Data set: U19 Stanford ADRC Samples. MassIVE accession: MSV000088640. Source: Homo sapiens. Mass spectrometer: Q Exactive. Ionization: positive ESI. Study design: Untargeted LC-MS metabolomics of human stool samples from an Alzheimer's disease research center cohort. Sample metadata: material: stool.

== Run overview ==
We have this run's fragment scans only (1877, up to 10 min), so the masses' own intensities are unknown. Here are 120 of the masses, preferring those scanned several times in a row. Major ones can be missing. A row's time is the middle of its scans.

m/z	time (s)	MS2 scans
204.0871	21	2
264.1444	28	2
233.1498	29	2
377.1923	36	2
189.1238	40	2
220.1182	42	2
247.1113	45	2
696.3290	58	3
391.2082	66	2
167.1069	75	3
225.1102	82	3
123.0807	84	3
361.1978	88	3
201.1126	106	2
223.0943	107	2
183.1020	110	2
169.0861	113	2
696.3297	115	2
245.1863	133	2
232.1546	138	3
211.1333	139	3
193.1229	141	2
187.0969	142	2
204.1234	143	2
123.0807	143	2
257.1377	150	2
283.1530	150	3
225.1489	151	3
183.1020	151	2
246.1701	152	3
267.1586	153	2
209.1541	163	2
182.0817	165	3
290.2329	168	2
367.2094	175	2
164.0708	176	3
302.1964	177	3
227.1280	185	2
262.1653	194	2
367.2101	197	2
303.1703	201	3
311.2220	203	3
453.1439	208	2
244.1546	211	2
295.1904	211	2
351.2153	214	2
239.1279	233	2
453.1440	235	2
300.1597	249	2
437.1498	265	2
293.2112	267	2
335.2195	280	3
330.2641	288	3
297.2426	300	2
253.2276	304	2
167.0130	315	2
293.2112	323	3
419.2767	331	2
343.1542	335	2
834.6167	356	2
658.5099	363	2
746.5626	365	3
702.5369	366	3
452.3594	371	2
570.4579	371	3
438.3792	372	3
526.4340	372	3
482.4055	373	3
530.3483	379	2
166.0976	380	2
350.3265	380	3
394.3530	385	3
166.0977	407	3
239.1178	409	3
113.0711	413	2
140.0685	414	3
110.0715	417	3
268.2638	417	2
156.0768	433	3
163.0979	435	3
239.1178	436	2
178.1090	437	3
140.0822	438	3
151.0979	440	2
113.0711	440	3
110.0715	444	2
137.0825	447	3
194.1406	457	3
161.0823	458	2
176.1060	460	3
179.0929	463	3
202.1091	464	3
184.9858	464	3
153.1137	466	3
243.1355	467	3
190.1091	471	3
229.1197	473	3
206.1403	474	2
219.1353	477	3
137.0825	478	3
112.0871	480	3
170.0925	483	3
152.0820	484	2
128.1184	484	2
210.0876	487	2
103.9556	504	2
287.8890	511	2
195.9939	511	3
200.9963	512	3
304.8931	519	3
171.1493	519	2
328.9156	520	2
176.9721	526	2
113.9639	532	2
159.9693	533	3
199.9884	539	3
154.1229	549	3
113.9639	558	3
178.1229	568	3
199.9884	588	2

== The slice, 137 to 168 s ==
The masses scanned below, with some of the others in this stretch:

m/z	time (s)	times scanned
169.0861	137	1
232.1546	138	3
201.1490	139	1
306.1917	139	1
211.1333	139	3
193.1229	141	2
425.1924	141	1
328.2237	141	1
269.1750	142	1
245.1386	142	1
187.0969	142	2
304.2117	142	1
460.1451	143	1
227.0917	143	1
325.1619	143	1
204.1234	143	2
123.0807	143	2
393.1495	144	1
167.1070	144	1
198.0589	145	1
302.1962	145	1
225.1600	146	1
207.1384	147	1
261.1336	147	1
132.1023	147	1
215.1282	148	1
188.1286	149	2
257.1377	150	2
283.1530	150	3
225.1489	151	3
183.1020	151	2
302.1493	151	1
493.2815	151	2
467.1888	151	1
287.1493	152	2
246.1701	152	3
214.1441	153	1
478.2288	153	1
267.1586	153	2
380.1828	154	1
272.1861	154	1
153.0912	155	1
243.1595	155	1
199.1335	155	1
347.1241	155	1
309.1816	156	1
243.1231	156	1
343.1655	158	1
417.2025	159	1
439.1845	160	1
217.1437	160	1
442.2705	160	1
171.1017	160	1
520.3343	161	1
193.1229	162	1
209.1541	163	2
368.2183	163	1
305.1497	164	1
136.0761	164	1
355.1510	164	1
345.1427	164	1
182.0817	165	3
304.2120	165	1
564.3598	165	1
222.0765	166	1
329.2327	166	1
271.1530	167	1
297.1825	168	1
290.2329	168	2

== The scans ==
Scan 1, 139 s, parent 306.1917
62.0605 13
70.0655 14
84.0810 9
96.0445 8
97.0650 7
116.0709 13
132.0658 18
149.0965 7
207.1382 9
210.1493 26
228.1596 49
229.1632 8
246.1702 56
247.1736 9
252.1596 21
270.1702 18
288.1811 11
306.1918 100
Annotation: C14H28NO6+; most likely C14H27NO6 as [M+H]+. No structure assigned. Confidence 0.94.

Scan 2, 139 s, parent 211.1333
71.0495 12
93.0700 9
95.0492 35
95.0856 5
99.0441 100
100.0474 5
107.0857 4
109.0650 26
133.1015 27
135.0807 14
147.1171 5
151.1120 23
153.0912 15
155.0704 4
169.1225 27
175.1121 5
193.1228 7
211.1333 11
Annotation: Ion formula C12H19O3+; adduct and structure open. Confidence 1.00.

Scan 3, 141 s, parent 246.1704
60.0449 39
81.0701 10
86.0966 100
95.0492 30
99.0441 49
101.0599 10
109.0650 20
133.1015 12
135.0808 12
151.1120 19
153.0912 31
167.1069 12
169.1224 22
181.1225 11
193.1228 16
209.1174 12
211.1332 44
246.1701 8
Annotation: Ion formula C12H24NO4+; adduct and structure open. Confidence 0.99.

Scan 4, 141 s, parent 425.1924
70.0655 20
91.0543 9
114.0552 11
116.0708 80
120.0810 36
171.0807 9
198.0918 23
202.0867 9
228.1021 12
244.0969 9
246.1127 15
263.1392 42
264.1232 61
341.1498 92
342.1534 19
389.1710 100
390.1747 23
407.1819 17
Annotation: C20H29N2O8+; most likely C20H28N2O8 as [M+H]+. No structure assigned. Confidence 0.95. Class: Carboxylic acids and derivatives.
Chance of each structure for C20H28N2O8 [M+H]+: 13% O=C(CNC(Cc1ccccc1)C(=O)N1CCCC1C(=O)O)C(O)C(O)C(O)CO (in silico); 4% O=C(O)C1CCCN1C(=O)C(Cc1ccccc1)NCC1(O)OC(CO)C(O)C1O (in silico); 83% not listed

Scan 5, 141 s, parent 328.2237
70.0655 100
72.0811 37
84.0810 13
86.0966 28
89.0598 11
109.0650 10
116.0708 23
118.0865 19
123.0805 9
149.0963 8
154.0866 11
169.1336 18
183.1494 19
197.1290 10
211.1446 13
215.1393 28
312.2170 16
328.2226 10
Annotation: C16H30N3O4+; most likely C16H29N3O4 as [M+H]+. No structure assigned. Confidence 0.98.

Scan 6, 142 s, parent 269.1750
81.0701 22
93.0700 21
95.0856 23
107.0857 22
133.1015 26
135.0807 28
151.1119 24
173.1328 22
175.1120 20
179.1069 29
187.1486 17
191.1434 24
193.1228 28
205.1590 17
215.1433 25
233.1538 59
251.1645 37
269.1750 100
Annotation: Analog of Verrucarol (CC1=CC2OC3CC(O)C(C)(C2(CO)CC1)C31CO1); mass difference +2.0157, +H2. Likely C15H24O4, observed as [M+H]+. The link is tentative.

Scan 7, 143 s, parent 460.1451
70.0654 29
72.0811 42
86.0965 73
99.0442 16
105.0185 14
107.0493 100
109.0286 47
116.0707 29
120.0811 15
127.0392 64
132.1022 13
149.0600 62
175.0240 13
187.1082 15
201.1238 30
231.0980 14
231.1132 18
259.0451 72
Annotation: By mass alone: 127.0392 C6H7O3+, 109.0286 C6H5O2+, 107.0493 C7H7O+, 86.0965 C5H12N+, 72.0811 C4H10N+. Possible markers: 86.0965 (leucine or isoleucine immonium).

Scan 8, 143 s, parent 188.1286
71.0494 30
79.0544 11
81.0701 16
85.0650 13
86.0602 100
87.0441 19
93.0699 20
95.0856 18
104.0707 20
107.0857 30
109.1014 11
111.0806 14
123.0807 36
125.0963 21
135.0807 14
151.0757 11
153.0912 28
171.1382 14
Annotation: Ion formula C9H18NO3+; adduct and structure open. Confidence 1.00.

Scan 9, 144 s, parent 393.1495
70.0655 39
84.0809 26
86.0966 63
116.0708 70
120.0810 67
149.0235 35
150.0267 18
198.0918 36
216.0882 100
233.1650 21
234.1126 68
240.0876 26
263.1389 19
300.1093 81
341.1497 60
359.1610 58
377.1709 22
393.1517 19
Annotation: Losses from the precursor: H2S to 359.1610. By mass alone: 120.0810 C8H10N+, 116.0708 C5H10NO2+, 86.0966 C5H12N+, 84.0809 C5H10N+, 70.0655 C4H8N+. Possible markers: 120.0810 (phenylalanine immonium), 86.0966 (leucine or isoleucine immonium), 84.0809 (lysine or pipecolate immonium).

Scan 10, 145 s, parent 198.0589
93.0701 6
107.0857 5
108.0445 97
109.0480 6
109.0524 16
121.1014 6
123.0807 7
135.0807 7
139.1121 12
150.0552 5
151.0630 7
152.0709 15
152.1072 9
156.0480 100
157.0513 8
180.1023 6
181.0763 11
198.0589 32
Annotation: Ion formula probably C9H12NO2S+. Confidence 0.77.

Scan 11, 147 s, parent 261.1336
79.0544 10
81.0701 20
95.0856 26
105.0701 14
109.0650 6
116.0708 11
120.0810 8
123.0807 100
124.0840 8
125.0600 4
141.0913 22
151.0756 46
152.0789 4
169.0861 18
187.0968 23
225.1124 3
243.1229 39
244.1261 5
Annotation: C12H21O6+; most likely C12H20O6 as [M+H]+. No structure assigned. Confidence 0.81.

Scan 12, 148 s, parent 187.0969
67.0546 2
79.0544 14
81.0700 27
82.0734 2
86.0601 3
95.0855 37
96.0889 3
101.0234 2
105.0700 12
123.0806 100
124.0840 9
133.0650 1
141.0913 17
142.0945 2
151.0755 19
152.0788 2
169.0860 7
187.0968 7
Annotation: Ion formula C9H15O4+; adduct and structure open. Confidence 1.00.

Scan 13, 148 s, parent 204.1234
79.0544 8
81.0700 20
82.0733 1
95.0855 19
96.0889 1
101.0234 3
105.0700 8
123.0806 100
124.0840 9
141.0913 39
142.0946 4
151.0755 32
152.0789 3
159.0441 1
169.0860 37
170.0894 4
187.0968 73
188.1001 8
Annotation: Ion formula C9H18NO4+; adduct and structure open. Confidence 1.00.

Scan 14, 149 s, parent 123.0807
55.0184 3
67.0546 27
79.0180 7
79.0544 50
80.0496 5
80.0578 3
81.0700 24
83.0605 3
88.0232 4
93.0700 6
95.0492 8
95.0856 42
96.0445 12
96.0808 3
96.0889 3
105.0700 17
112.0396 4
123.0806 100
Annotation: Ion formula C8H11O+; adduct and structure open. Confidence 1.00.

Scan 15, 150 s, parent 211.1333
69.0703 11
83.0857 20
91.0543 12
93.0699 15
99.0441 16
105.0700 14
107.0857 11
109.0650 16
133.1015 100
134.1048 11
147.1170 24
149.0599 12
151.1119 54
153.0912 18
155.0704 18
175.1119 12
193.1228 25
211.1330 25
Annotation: Jasmonic acid, C12H18O3, [M+H]+, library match (level 2). SMILES OC(=O)CC1CCC(=O)C1CC=CCC. Belongs to Lipids and lipid-like molecules > Fatty Acyls.

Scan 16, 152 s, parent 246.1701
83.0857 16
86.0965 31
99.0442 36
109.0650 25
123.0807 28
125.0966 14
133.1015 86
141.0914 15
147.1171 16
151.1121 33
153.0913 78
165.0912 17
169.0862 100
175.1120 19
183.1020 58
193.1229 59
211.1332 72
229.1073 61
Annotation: Ion formula C12H24NO4+; adduct and structure open. Confidence 1.00.

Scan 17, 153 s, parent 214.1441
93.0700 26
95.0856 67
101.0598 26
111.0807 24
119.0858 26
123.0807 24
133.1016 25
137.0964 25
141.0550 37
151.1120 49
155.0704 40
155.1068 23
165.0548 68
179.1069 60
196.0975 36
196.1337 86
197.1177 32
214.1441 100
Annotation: Ion formula C11H20NO3+; adduct and structure open. Confidence 1.00.

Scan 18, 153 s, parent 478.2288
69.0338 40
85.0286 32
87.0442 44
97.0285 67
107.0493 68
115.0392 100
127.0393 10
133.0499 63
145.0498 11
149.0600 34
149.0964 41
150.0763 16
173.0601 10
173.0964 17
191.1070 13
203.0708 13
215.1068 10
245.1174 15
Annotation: Level 2: C21H32O11 | [M+NH4]+ | CC(CCc1ccc(O)cc1)OC1OC(COC2OCC(O)(CO)C2O)C(O)C(O)C1O No standard was run, so an isomer is possible. Class: Lipids and lipid-like molecules / Fatty Acyls.

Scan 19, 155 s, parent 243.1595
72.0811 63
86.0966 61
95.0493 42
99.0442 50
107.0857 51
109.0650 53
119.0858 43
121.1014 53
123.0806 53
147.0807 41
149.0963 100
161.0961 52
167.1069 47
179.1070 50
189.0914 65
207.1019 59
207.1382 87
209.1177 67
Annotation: Losses from the precursor: 2 H2O to 207.1382. By mass alone: 123.0806 C8H11O+, 121.1014 C9H13+, 109.0650 C7H9O+, 86.0966 C5H12N+, 72.0811 C4H10N+. Possible markers: 86.0966 (leucine or isoleucine immonium).

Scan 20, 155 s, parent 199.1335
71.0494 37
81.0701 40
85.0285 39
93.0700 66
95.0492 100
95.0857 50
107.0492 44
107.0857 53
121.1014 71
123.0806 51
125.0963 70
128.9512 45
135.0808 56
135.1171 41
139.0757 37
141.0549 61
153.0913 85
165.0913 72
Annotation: C11H19O3+; most likely C11H18O3 as [M+H]+. No structure assigned. Confidence 0.85.

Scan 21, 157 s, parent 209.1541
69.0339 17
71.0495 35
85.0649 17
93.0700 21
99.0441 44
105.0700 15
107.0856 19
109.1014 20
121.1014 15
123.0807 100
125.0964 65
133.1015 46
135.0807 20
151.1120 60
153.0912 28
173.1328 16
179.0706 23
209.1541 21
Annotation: Ion formula C13H21O2+; adduct and structure open. Confidence 1.00.

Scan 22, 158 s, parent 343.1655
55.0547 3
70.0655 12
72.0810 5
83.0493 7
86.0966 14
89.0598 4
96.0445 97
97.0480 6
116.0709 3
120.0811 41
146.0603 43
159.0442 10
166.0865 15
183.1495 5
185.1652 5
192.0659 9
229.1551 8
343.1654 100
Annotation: C19H23N2O4+; most likely C19H22N2O4 as [M+H]+. No structure assigned. Confidence 0.84. Class: Carboxylic acids and derivatives.

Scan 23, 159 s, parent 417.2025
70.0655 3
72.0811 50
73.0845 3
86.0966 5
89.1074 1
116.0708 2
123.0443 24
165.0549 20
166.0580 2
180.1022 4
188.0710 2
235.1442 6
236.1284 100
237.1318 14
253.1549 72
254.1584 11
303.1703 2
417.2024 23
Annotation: C22H29N2O6+; most likely C22H28N2O6 as [M+H]+. No structure assigned. Confidence 0.98. Class: Phenols.
Chance of each structure for C22H28N2O6 [M+H]+: 20% O=C(CCc1ccc(O)c(O)c1)NCCCCNC(=O)CCc1ccc(O)c(O)c1 (in silico); 4% O=C(CCc1ccc(O)cc1O)NCCCCNC(=O)CCc1ccc(O)cc1O; 76% not listed

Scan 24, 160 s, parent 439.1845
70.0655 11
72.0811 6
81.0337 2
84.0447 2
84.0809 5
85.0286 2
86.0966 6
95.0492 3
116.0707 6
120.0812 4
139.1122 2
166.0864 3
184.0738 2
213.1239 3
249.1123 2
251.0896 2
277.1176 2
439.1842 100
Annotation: Appears at about the same time as scan 23, and together they fit one molecule, C22H28N2O6, as [M+H]+ there and [M+Na]+ here. So this ion is probably C22H28N2NaO6+.

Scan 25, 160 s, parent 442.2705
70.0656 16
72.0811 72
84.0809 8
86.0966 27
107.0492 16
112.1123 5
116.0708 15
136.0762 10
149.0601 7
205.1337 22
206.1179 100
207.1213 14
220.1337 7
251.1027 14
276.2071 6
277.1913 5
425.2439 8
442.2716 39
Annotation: C25H36N3O4+; most likely C25H35N3O4 as [M+H]+. No structure assigned. Confidence 0.93. Class: Phenols.
Chance of each structure for C25H35N3O4 [M+H]+: 17% NCCCCN(CCCNC(=O)CCc1ccc(O)cc1)C(=O)CCc1ccc(O)cc1 (in silico); 3% O=C(CCc1ccc(O)cc1)NCCCCNCCCNC(=O)CCc1ccc(O)cc1 (in silico); 80% not listed

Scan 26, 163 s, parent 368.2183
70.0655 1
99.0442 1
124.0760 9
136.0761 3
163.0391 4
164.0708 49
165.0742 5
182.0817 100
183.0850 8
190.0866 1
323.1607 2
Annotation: Level 4: C18H29N3O5 | [M+H]+.

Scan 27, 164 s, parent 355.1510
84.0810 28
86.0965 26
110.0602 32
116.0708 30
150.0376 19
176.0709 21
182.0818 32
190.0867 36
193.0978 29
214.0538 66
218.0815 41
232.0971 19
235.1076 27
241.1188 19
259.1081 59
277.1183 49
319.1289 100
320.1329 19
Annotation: C16H23N2O7+; most likely C16H22N2O7 as [M+H]+. No structure assigned. Confidence 0.72.

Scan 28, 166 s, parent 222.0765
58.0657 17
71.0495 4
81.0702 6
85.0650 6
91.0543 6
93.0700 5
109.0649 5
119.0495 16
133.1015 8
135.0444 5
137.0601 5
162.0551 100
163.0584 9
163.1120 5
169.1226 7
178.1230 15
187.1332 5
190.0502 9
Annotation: Ion formula probably C11H12NO4+. Confidence 0.80.

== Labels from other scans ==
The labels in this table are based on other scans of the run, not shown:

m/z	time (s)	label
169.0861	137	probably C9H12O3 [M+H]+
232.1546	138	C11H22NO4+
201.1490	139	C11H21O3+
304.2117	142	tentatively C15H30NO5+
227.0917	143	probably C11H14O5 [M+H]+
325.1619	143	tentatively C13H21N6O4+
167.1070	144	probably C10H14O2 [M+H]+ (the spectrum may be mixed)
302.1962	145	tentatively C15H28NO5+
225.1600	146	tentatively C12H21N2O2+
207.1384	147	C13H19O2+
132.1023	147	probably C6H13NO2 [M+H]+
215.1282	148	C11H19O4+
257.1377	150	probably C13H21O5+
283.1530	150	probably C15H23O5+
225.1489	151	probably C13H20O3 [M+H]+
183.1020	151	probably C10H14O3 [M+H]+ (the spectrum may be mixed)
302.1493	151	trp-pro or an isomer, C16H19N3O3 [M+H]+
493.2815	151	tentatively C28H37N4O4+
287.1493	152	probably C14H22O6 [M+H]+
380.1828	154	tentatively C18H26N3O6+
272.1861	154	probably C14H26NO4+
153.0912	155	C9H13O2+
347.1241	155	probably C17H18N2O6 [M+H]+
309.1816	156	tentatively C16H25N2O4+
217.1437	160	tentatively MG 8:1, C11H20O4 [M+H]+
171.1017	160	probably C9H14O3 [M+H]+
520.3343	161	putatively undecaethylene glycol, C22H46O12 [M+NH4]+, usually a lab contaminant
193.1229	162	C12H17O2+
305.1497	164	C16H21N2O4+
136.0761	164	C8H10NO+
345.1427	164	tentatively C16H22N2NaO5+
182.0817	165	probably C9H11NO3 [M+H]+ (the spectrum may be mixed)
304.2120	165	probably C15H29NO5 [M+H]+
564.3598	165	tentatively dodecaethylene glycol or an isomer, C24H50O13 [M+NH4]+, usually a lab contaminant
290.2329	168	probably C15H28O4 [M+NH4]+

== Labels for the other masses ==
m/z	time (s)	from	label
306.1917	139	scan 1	probably C14H27NO6 [M+H]+
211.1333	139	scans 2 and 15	putatively Jasmonic acid, C12H18O3 [M+H]+
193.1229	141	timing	probably [M+H-H2O]+ of the molecule that gives 211.1333 (putatively Jasmonic acid)
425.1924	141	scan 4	probably C20H28N2O8 [M+H]+
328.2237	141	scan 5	probably C16H29N3O4 [M+H]+
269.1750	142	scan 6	probably C15H24O4 [M+H]+
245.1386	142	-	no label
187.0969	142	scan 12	C9H15O4+
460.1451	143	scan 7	no label
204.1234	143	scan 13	C9H18NO4+
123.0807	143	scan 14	C8H11O+
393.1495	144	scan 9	no label
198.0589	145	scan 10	tentatively C9H12NO2S+
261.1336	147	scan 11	probably C12H20O6 [M+H]+
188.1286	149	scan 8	C9H18NO3+
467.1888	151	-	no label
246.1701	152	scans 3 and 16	C12H24NO4+
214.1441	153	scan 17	C11H20NO3+
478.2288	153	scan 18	putatively CC(CCc1ccc(O)cc1)OC1OC(COC2OCC(O)(CO)C2O)C(O)C(O)C1O or an isomer, C21H32O11 [M+NH4]+
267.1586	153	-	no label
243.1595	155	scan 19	no label
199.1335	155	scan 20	probably C11H18O3 [M+H]+
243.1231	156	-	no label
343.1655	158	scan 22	probably C19H22N2O4 [M+H]+
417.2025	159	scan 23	probably C22H28N2O6 [M+H]+
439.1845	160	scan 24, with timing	probably [M+Na]+ of the molecule that gives 417.2025 (C22H28N2O6)
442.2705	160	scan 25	probably C25H35N3O4 [M+H]+
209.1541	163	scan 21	C13H21O2+
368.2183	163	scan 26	probably C18H29N3O5 [M+H]+
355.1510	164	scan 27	probably C16H22N2O7 [M+H]+
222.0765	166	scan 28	tentatively C11H12NO4+
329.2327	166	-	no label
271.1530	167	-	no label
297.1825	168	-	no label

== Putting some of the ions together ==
- At 139 s, 2 masses probably come from one molecule, putatively Jasmonic acid (C12H18O3): 211.1333 [M+H]+ and 193.1229 [M+H-H2O]+.
- At 159 s, 2 masses probably come from one molecule, C22H28N2O6: 417.2025 [M+H]+ and 439.1845 [M+Na]+.